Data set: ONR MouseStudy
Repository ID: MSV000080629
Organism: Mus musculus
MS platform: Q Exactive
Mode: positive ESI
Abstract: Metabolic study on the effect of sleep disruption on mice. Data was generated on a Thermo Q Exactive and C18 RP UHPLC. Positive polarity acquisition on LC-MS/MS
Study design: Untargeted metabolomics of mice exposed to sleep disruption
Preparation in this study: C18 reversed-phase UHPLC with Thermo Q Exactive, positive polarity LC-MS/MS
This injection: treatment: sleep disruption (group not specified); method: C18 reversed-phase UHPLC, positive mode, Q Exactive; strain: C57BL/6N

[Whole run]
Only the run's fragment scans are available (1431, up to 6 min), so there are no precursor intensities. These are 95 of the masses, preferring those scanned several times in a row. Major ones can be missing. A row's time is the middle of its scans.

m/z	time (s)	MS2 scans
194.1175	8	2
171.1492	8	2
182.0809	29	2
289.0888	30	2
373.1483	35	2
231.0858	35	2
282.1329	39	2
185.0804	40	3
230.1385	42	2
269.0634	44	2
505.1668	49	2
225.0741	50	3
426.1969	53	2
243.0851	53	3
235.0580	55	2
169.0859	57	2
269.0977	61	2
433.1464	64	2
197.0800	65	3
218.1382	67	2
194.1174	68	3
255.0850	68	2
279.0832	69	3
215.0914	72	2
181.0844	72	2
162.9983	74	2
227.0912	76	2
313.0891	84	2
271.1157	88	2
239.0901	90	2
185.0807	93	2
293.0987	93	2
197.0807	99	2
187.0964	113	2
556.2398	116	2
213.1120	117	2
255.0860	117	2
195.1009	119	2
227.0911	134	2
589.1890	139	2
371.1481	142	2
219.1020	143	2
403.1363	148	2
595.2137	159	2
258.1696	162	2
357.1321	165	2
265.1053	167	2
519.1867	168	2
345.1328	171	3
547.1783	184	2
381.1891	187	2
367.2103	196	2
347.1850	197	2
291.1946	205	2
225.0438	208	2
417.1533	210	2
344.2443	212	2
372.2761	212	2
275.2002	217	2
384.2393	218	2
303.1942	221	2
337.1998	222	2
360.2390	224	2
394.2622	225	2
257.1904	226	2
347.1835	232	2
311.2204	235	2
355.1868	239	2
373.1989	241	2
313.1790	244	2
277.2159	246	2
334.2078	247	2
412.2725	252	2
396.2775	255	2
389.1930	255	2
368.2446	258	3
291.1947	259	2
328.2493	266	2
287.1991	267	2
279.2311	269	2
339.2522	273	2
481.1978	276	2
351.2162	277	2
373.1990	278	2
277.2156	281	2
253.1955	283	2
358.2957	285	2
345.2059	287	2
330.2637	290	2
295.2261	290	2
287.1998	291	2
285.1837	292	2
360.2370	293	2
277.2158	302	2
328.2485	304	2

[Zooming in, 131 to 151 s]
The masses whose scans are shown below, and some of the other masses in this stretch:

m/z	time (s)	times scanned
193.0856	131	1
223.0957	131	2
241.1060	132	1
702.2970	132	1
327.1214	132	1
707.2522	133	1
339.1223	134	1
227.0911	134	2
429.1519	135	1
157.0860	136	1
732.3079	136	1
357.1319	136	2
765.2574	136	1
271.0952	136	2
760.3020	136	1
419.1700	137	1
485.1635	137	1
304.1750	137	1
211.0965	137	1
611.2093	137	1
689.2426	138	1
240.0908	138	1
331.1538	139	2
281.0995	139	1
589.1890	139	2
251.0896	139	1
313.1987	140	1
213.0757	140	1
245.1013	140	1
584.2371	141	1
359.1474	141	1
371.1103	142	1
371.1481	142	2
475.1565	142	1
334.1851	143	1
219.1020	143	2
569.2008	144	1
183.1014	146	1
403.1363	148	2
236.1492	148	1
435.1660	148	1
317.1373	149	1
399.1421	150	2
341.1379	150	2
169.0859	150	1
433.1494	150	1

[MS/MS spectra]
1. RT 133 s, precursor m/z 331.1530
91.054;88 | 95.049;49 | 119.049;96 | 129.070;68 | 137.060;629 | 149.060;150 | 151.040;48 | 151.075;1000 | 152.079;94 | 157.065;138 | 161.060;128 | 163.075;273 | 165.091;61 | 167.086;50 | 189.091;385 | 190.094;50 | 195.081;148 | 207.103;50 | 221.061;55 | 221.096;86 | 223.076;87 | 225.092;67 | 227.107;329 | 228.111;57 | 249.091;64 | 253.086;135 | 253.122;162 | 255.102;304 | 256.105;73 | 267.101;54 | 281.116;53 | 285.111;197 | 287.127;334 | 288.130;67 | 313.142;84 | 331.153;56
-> Composition C19H23O5+; not identified further.
Assigned peaks:
- 331.153 C19H23O5+ (precursor)
- 313.142 C19H21O4+ loss of H2O
- 287.127 C17H19O4+ loss of C2H4O
- 285.111 C17H17O4+ loss of C2H6O
- 281.116 C18H17O3+
- 267.101 C17H15O3+
- 255.102 C16H15O3+ loss of C3H8O2
- 253.122 C17H17O2+ loss of C2H6O3
- 253.086 C16H13O3+
- 249.091 C17H13O2+
- 227.107 C15H15O2+
- 225.092 C15H13O2+
- 221.096 C16H13O+
- 207.103 C12H15O3+
- 195.081 C14H11O+
- 189.091 C12H13O2+
- 167.086 C13H11+
- 165.091 C10H13O2+
- 163.075 C10H11O2+
- 161.060 C10H9O2+
- 157.065 C11H9O+
- 151.075 C9H11O2+
- 151.040 C8H7O3+
- 149.060 C9H9O2+
- 137.060 C8H9O2+
- 129.070 C10H9+
- 119.049 C8H7O+
- 95.049 C6H7O+
- 91.054 C7H7+

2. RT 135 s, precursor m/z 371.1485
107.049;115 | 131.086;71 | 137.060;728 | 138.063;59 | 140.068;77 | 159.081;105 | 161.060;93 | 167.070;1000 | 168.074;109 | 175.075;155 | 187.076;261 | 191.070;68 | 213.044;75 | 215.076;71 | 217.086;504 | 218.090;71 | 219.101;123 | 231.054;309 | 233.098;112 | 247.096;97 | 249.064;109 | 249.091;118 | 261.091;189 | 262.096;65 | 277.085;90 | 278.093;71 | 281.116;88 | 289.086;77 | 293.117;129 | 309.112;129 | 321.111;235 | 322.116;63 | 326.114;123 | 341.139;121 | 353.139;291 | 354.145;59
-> Likely Medioresil, COc1cc(C2OCC3C(c4cc(OC)c(O)c(OC)c4)OCC23)ccc1O or a close isomer (C21H24O7, [M+H-H2O]+).
Possible structures for C21H24O7 [M+H-H2O]+ (probability):
- 0.28 Medioresil, COc1cc(C2OCC3C(c4cc(OC)c(O)c(OC)c4)OCC23)ccc1O
- 0.72 none of these
Assigned peaks:
- 353.139 C21H21O5+ loss of H2O
- 341.139 C20H21O5+ loss of CH2O
- 326.114 C19H18O5+•
- 321.111 C20H17O4+
- 309.112 C19H17O4+ loss of C2H6O2
- 293.117 C19H17O3+ loss of C2H6O3
- 289.086 C19H13O3+
- 281.116 C18H17O3+ loss of C3H6O3
- 277.085 C18H13O3+
- 261.091 C18H13O2+
- 249.091 C17H13O2+
- 247.096 C14H15O4+
- 219.101 C13H15O3+
- 217.086 C13H13O3+
- 191.070 C11H11O3+
- 187.076 C12H11O2+
- 175.075 C11H11O2+
- 167.070 C9H11O3+
- 161.060 C10H9O2+
- 159.081 C11H11O+
- 137.060 C8H9O2+
- 131.086 C10H11+
- 107.049 C7H7O+

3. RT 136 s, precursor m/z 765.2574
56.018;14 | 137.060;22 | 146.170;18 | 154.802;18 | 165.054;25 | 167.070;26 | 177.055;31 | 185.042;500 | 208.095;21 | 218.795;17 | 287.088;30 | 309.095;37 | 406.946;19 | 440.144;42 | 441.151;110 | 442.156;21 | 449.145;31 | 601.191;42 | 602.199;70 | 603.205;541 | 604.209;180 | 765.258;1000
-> Eleutheroside E, C34H46O18, [M+Na]+, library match (level 2). SMILES COc1cc(C2OCC3C(c4cc(OC)c(OC5OC(CO)C(O)C(O)C5O)c(OC)c4)OCC23)cc(OC)c1OC1OC(CO)C(O)C(O)C1O Regioisomers cannot be ruled out by MS2. (Lignans, neolignans and related compounds > Lignan glycosides).
Assigned peaks:
- 765.258 C34H46NaO18+ (precursor)
- 603.205 C28H36NaO13+
- 602.199 C28H35NaO13+•
- 601.191 C28H34NaO13+
- 449.145 C22H25O10+
- 441.151 C22H26NaO8+
- 185.042 C6H10NaO5+

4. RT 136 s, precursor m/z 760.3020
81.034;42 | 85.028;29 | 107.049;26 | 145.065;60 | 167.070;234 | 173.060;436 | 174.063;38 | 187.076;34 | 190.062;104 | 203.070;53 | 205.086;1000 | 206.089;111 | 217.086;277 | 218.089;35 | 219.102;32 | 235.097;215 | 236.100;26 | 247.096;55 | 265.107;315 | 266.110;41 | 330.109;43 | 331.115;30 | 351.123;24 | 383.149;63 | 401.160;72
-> Elutes with scan 3, and the two masses fit one molecule, C34H46O18, as [M+Na]+ there and [M+NH4]+ here. Eleutheroside E, C34H46O18, [M+NH4]+, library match (level 2). SMILES C1OC(c2cc(OC)c(OC3OC(CO)C(O)C(O)C3O)c(OC)c2)C2COC(c3cc(OC)c(OC4OC(CO)C(O)C(O)C4O)c(OC)c3)C12 Regioisomers cannot be ruled out by MS2. (Lignan glycosides).
Assigned peaks:
- 401.160 C22H25O7+
- 383.149 C22H23O6+
- 265.107 C14H17O5+
- 247.096 C14H15O4+
- 235.097 C13H15O4+
- 219.102 C13H15O3+
- 217.086 C13H13O3+
- 205.086 C12H13O3+
- 203.070 C12H11O3+
- 190.062 C11H10O3+•
- 187.076 C12H11O2+
- 173.060 C11H9O2+
- 167.070 C9H11O3+
- 145.065 C10H9O+
- 107.049 C7H7O+
- 85.028 C4H5O2+
- 81.034 C5H5O+

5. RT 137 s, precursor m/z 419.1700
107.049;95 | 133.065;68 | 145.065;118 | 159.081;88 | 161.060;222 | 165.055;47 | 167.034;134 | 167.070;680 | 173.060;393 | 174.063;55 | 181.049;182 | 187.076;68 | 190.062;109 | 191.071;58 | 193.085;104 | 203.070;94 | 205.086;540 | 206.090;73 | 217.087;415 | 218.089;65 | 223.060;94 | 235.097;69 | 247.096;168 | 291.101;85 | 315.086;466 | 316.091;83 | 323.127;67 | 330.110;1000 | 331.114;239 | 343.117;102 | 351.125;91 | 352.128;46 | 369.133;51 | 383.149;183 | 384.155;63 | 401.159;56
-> Likely syringaresinol, COc1cc(C2OCC3C(c4cc(OC)c(O)c(OC)c4)OCC23)cc(OC)c1O or a close isomer (C22H26O8, [M+H]+).
Possible structures for C22H26O8 [M+H]+ (probability):
- 0.34 syringaresinol, COc1cc(C2OCC3C(c4cc(OC)c(O)c(OC)c4)OCC23)cc(OC)c1O
- 0.66 none of these
Assigned peaks:
- 401.159 C22H25O7+ loss of H2O
- 383.149 C22H23O6+ loss of 2 H2O
- 369.133 C21H21O6+
- 351.125 C21H19O5+
- 343.117 C19H19O6+ loss of C3H8O2
- 330.110 C18H18O6+•
- 323.127 C20H19O4+
- 315.086 C17H15O6+
- 291.101 C19H15O3+
- 247.096 C14H15O4+
- 235.097 C13H15O4+
- 223.060 C11H11O5+
- 217.087 C13H13O3+
- 205.086 C12H13O3+
- 203.070 C12H11O3+
- 193.085 C11H13O3+
- 191.071 C11H11O3+
- 190.062 C11H10O3+•
- 187.076 C12H11O2+
- 181.049 C9H9O4+
- 173.060 C11H9O2+
- 167.070 C9H11O3+
- 167.034 C8H7O4+
- 165.055 C9H9O3+
- 161.060 C10H9O2+
- 159.081 C11H11O+
- 145.065 C10H9O+
- 133.065 C9H9O+
- 107.049 C7H7O+

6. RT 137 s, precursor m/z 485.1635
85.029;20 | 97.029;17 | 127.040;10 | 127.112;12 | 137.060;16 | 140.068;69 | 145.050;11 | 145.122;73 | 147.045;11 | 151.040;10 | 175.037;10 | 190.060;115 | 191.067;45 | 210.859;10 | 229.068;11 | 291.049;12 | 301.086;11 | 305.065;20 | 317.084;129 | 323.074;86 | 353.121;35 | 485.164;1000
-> Likely formula C20H30O12 ([M+Na]+, ion C20H30NaO12+).
Assigned peaks:
- 485.164 C20H30NaO12+ (precursor)
- 353.121 C15H22NaO8+
- 323.074 C13H16NaO8+
- 317.084 C11H18NaO9+
- 305.065 C13H14NaO7+
- 291.049 C12H12NaO7+
- 229.068 C8H14NaO6+
- 190.060 C9H11NaO3+•
- 175.037 C8H8NaO3+
- 151.040 C8H7O3+
- 147.045 C9H7O2+
- 145.122 C8H17O2+
- 145.050 C6H9O4+
- 137.060 C8H9O2+
- 127.112 C8H15O+
- 127.040 C6H7O3+
- 97.029 C5H5O2+
- 85.029 C4H5O2+

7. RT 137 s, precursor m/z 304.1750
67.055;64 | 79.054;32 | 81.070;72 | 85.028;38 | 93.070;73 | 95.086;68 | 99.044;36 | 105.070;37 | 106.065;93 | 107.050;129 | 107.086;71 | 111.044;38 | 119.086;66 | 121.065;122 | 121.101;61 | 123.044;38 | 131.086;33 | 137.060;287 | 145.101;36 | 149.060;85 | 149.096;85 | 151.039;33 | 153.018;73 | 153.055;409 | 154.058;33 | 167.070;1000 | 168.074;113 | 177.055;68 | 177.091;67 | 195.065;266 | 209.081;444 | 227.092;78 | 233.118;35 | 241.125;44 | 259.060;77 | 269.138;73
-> Likely formula C14H22O6 ([M+NH4]+, ion C14H26NO6+).
Assigned peaks:
- 269.138 C14H21O5+ loss of H2O + NH3
- 227.092 C11H15O5+
- 209.081 C11H13O4+
- 177.091 C11H13O2+
- 167.070 C9H11O3+
- 153.055 C8H9O3+
- 153.018 C7H5O4+
- 149.096 C10H13O+
- 149.060 C9H9O2+
- 137.060 C8H9O2+
- 121.101 C9H13+
- 121.065 C8H9O+
- 119.086 C9H11+
- 107.086 C8H11+
- 107.050 C7H7O+
- 95.086 C7H11+
- 93.070 C7H9+
- 81.070 C6H9+
- 67.055 C5H7+

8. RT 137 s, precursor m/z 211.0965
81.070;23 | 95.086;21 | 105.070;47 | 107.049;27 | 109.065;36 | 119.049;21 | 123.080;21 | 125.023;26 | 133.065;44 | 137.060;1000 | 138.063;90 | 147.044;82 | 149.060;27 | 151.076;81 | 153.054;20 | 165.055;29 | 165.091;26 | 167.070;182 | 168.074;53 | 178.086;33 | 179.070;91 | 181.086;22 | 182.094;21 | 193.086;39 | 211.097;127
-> Composition C11H15O4+; not identified further.
Assigned peaks:
- 211.097 C11H15O4+ (precursor)
- 179.070 C10H11O3+ loss of CH4O
- 167.070 C9H11O3+ loss of C2H4O
- 151.076 C9H11O2+ loss of C2H4O2
- 147.044 C9H7O2+
- 137.060 C8H9O2+ loss of C3H6O2
- 133.065 C9H9O+ loss of C2H6O3
- 105.070 C8H9+

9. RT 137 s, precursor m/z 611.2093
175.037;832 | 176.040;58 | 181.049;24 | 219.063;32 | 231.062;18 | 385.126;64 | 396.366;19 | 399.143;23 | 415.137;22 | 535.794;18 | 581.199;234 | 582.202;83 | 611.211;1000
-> Likely formula C30H36O12 ([M+Na]+, ion C30H36NaO12+).
Assigned peaks:
- 611.211 C30H36NaO12+ (precursor)
- 581.199 C29H34NaO11+ loss of CH2O
- 175.037 C8H8NaO3+

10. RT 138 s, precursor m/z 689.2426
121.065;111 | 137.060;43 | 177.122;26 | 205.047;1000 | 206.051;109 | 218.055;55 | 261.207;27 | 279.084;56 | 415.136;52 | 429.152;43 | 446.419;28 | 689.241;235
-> Likely formula C32H42O15 ([M+Na]+, ion C32H42NaO15+).
Possible structures for C32H42O15 [M+Na]+ (probability):
- 0.13 COc1cc(C(O)C(CO)Oc2c(OC)cc(C(O)C(CO)Oc3c(OC)cc(C(O)C(O)CO)cc3OC)cc2OC)ccc1O (in silico)
- 0.87 none of these
Assigned peaks:
- 689.241 C32H42NaO15+ (precursor)
- 415.136 C20H24NaO8+
- 279.084 C12H16NaO6+
- 205.047 C9H10NaO4+
- 137.060 C8H9O2+
- 121.065 C8H9O+

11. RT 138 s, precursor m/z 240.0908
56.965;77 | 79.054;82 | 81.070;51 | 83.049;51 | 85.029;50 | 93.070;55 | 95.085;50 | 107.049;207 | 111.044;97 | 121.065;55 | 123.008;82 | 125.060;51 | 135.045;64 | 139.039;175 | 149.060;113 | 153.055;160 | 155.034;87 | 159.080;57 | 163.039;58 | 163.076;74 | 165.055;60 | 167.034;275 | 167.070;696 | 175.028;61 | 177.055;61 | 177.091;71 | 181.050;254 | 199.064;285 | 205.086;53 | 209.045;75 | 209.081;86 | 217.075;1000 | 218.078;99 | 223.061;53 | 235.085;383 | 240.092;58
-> Probably not a sample metabolite as such: calcium adduct ion, CaC10H18NO3+.

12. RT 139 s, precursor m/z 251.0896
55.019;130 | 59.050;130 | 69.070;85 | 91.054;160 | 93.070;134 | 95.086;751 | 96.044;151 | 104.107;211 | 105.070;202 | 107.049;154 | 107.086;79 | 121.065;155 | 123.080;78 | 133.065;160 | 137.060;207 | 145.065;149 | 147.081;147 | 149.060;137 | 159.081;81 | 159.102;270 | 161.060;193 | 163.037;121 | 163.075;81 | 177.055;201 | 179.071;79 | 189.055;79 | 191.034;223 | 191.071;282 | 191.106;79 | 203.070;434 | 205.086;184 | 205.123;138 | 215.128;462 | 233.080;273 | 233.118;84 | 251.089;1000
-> Likely formula C11H16O5 ([M+Na]+, ion C11H16NaO5+). Another ion of the same compound would help confirm this.
Assigned peaks:
- 251.089 C11H16NaO5+ (precursor)
- 191.071 C11H11O3+
- 179.071 C10H11O3+
- 177.055 C10H9O3+
- 163.075 C10H11O2+
- 163.037 C7H8NaO3+ loss of C4H8O2
- 161.060 C10H9O2+
- 159.102 C8H15O3+ loss of C3HNaO2
- 159.081 C11H11O+
- 149.060 C9H9O2+
- 147.081 C10H11O+
- 145.065 C10H9O+
- 137.060 C8H9O2+
- 133.065 C9H9O+
- 123.080 C8H11O+
- 121.065 C8H9O+
- 107.086 C8H11+
- 107.049 C7H7O+
- 105.070 C8H9+
- 95.086 C7H11+
- 93.070 C7H9+
- 91.054 C7H7+
- 69.070 C5H9+
- 59.050 C3H7O+
- 55.019 C3H3O+

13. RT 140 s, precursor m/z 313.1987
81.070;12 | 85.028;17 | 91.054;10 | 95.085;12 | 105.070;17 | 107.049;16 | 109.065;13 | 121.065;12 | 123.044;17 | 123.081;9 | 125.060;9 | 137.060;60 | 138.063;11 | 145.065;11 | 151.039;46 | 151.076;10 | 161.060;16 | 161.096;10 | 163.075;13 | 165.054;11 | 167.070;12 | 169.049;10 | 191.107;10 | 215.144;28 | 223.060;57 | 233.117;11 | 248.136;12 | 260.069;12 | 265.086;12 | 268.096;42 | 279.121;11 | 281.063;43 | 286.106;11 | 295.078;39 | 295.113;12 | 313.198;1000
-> Low-mass fragments fit 105.070 C8H9+, 95.085 C7H11+, 91.054 C7H7+, 85.028 C4H5O2+, 81.070 C6H9+. Commonly read as 91.054 (benzyl or tropylium), though other structures fit.

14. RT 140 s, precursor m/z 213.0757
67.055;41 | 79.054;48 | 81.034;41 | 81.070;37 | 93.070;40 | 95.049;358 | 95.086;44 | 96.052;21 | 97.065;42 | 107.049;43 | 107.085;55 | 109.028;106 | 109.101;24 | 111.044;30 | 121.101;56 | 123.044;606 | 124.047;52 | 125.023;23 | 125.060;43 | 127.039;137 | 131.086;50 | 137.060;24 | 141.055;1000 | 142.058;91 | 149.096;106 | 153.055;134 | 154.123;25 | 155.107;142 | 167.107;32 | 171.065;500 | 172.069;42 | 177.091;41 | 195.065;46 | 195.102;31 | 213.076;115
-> Composition C10H13O5+; not identified further.
Assigned peaks:
- 213.076 C10H13O5+ (precursor)
- 195.065 C10H11O4+ loss of H2O
- 171.065 C8H11O4+ loss of C2H2O
- 153.055 C8H9O3+ loss of C2H4O2
- 141.055 C7H9O3+ loss of C3H4O2
- 127.039 C6H7O3+ loss of C4H6O2
- 125.060 C7H9O2+ loss of C3H4O3
- 123.044 C7H7O2+ loss of C3H6O3
- 109.028 C6H5O2+
- 107.085 C8H11+
- 107.049 C7H7O+
- 97.065 C6H9O+
- 95.086 C7H11+
- 95.049 C6H7O+
- 81.034 C5H5O+
- 79.054 C6H7+
- 67.055 C5H7+

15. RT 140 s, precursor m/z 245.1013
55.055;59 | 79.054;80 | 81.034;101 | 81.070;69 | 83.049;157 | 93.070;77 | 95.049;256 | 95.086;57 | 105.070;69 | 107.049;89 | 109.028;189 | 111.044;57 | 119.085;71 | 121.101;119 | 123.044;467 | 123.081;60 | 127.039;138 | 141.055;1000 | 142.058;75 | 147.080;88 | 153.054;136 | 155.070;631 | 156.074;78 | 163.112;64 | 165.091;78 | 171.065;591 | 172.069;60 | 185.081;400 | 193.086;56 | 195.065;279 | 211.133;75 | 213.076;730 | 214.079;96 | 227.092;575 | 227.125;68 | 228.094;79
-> Likely formula C11H16O6 ([M+H]+, ion C11H17O6+).
Assigned peaks:
- 227.092 C11H15O5+ loss of H2O
- 213.076 C10H13O5+ loss of CH4O
- 195.065 C10H11O4+
- 185.081 C9H13O4+ loss of C2H4O2
- 171.065 C8H11O4+ loss of C3H6O2
- 165.091 C10H13O2+ loss of CH4O4
- 155.070 C8H11O3+ loss of C3H6O3
- 153.054 C8H9O3+ loss of C3H8O3
- 147.080 C10H11O+
- 141.055 C7H9O3+
- 127.039 C6H7O3+
- 123.081 C8H11O+
- 123.044 C7H7O2+
- 121.101 C9H13+
- 119.085 C9H11+
- 111.044 C6H7O2+
- 109.028 C6H5O2+
- 107.049 C7H7O+
- 105.070 C8H9+
- 95.086 C7H11+
- 95.049 C6H7O+
- 93.070 C7H9+
- 83.049 C5H7O+
- 81.070 C6H9+
- 81.034 C5H5O+
- 79.054 C6H7+
- 55.055 C4H7+

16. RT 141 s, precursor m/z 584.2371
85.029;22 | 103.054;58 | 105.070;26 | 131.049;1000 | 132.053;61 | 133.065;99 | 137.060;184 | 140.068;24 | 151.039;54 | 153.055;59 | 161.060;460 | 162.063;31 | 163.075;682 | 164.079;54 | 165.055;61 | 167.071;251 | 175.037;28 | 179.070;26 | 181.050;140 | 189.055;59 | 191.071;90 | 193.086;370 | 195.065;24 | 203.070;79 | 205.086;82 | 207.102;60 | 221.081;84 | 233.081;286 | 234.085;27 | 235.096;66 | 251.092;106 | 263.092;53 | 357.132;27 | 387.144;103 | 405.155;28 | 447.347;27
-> Best ion formula, uncertain: C27H38NO13+. A better scan would help confirm this.
Assigned peaks:
- 387.144 C21H23O7+
- 263.092 C14H15O5+
- 251.092 C13H15O5+
- 235.096 C13H15O4+
- 233.081 C13H13O4+
- 221.081 C12H13O4+
- 207.102 C12H15O3+
- 205.086 C12H13O3+
- 203.070 C12H11O3+
- 193.086 C11H13O3+
- 191.071 C11H11O3+
- 189.055 C11H9O3+
- 181.050 C9H9O4+
- 167.071 C9H11O3+
- 165.055 C9H9O3+
- 163.075 C10H11O2+
- 161.060 C10H9O2+
- 153.055 C8H9O3+
- 151.039 C8H7O3+
- 137.060 C8H9O2+
- 133.065 C9H9O+
- 131.049 C9H7O+
- 103.054 C8H7+

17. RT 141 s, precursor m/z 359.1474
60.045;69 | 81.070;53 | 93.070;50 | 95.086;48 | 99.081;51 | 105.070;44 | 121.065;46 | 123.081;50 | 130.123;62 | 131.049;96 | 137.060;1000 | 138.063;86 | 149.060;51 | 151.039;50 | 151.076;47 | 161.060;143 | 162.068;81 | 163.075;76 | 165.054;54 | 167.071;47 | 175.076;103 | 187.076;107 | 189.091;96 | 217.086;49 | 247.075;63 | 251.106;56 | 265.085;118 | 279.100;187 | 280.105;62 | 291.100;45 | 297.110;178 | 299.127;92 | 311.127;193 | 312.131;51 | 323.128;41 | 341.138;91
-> Composition C20H23O6+; not identified further.
Assigned peaks:
- 341.138 C20H21O5+ loss of H2O
- 323.128 C20H19O4+ loss of 2 H2O
- 311.127 C19H19O4+ loss of CH4O2
- 299.127 C18H19O4+ loss of C2H4O2
- 279.100 C18H15O3+
- 265.085 C17H13O3+
- 251.106 C17H15O2+
- 247.075 C17H11O2+
- 217.086 C13H13O3+
- 189.091 C12H13O2+
- 187.076 C12H11O2+
- 175.076 C11H11O2+
- 167.071 C9H11O3+
- 165.054 C9H9O3+
- 163.075 C10H11O2+
- 161.060 C10H9O2+
- 151.076 C9H11O2+
- 151.039 C8H7O3+
- 149.060 C9H9O2+
- 137.060 C8H9O2+
- 131.049 C9H7O+
- 123.081 C8H11O+
- 121.065 C8H9O+
- 105.070 C8H9+
- 99.081 C6H11O+
- 95.086 C7H11+
- 93.070 C7H9+
- 81.070 C6H9+

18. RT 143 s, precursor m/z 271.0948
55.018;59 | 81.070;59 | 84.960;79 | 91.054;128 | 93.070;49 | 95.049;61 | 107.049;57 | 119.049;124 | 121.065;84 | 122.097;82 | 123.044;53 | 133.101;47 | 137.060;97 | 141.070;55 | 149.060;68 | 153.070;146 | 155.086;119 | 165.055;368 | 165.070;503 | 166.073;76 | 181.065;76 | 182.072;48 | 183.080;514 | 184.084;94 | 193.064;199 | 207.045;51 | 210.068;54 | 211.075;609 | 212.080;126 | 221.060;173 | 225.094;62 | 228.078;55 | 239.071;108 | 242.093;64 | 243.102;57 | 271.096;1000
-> [M+H]+ of C16H14O4; a weak lead is COc1cc(C=Cc2ccc(O)c(C=O)c2)ccc1O or something close to it. Class: Stilbenes.
Possible structures for C16H14O4 [M+H]+ (probability):
- 0.12 COc1cc(C=Cc2ccc(O)c(C=O)c2)ccc1O
- 0.05 COc1cc(C=Cc2ccc(O)cc2)cc(C=O)c1O (in silico)
- 0.83 none of these
Assigned peaks:
- 271.096 C16H15O4+ (precursor)
- 243.102 C15H15O3+ loss of CO
- 242.093 C15H14O3+•
- 239.071 C15H11O3+ loss of CH4O
- 221.060 C15H9O2+
- 211.075 C14H11O2+ loss of C2H4O2
- 193.064 C14H9O+ loss of C2H6O3
- 183.080 C13H11O+ loss of C3H4O3
- 181.065 C13H9O+ loss of C3H6O3
- 165.070 C13H9+
- 165.055 C9H9O3+
- 155.086 C12H11+
- 153.070 C12H9+
- 149.060 C9H9O2+
- 141.070 C11H9+
- 137.060 C8H9O2+
- 123.044 C7H7O2+
- 121.065 C8H9O+
- 119.049 C8H7O+
- 107.049 C7H7O+
- 95.049 C6H7O+
- 93.070 C7H9+
- 91.054 C7H7+
- 81.070 C6H9+
- 55.018 C3H3O+

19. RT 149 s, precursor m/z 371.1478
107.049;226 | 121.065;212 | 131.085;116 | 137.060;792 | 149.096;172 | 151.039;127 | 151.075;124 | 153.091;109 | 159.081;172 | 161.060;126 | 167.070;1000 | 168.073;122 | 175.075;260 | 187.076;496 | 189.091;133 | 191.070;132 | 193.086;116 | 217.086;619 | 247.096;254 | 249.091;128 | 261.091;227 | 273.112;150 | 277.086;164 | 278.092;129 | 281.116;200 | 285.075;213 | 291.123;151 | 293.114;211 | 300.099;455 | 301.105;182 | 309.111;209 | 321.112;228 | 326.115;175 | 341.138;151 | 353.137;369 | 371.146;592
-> Neutral losses: H2O to 353.137, CH2O to 341.138. Low-mass fragments fit 131.085 C10H11+, 121.065 C8H9O+, 107.049 C7H7O+.

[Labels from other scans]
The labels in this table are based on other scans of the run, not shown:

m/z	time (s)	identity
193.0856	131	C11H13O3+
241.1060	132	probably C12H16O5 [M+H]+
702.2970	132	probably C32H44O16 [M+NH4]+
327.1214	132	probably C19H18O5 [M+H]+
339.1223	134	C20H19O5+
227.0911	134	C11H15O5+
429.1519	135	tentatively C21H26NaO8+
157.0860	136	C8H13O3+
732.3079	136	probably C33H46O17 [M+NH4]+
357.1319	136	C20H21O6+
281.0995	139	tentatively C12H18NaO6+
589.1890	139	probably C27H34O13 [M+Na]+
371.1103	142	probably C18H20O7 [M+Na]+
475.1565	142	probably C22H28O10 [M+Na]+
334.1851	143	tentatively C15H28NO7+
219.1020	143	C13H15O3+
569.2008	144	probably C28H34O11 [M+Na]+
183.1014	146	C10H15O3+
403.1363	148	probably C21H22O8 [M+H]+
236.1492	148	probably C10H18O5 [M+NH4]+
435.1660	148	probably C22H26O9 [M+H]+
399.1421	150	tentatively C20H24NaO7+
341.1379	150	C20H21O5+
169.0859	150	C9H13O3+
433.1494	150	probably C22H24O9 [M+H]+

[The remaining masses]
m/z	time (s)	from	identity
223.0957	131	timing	probably [M+H-H2O]+ of the molecule that gives 241.1060 (C12H16O5)
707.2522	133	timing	probably [M+Na]+ of the molecule that gives 702.2970 (C32H44O16)
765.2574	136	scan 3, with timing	probably [M+Na]+ of the molecule that gives 760.3020 (putatively Eleutheroside E or an isomer)
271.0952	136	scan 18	tentatively COc1cc(C=Cc2ccc(O)c(C=O)c2)ccc1O or an isomer, C16H14O4 [M+H]+
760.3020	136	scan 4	putatively Eleutheroside E or an isomer, C34H46O18 [M+NH4]+
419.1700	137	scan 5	likely syringaresinol or an isomer, C22H26O8 [M+H]+
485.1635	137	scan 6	probably C20H30O12 [M+Na]+
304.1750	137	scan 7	probably C14H22O6 [M+NH4]+
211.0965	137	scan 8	C11H15O4+
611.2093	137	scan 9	probably C30H36O12 [M+Na]+
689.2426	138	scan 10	probably C32H42O15 [M+Na]+
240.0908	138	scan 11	probably a calcium adduct ion
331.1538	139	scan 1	C19H23O5+
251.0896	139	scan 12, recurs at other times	probably C11H16O5 [M+Na]+ (perhaps background, or a peak's tail)
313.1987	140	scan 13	unassigned
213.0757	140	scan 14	C10H13O5+
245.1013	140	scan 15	probably C11H16O6 [M+H]+
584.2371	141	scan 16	tentatively C27H38NO13+
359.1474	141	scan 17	C20H23O6+
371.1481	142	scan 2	likely Medioresil or an isomer, C21H24O7 [M+H-H2O]+
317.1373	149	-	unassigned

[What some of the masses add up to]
- At 132 s, 2 masses probably come from one molecule, C12H16O5: 241.1060 [M+H]+ and 223.0957 [M+H-H2O]+.
- At 132 s, 2 masses probably come from one molecule, C32H44O16: 702.2970 [M+NH4]+ and 707.2522 [M+Na]+.
- At 136 s, 2 masses probably come from one molecule, putatively Eleutheroside E or an isomer (C34H46O18): 760.3020 [M+NH4]+ and 765.2574 [M+Na]+.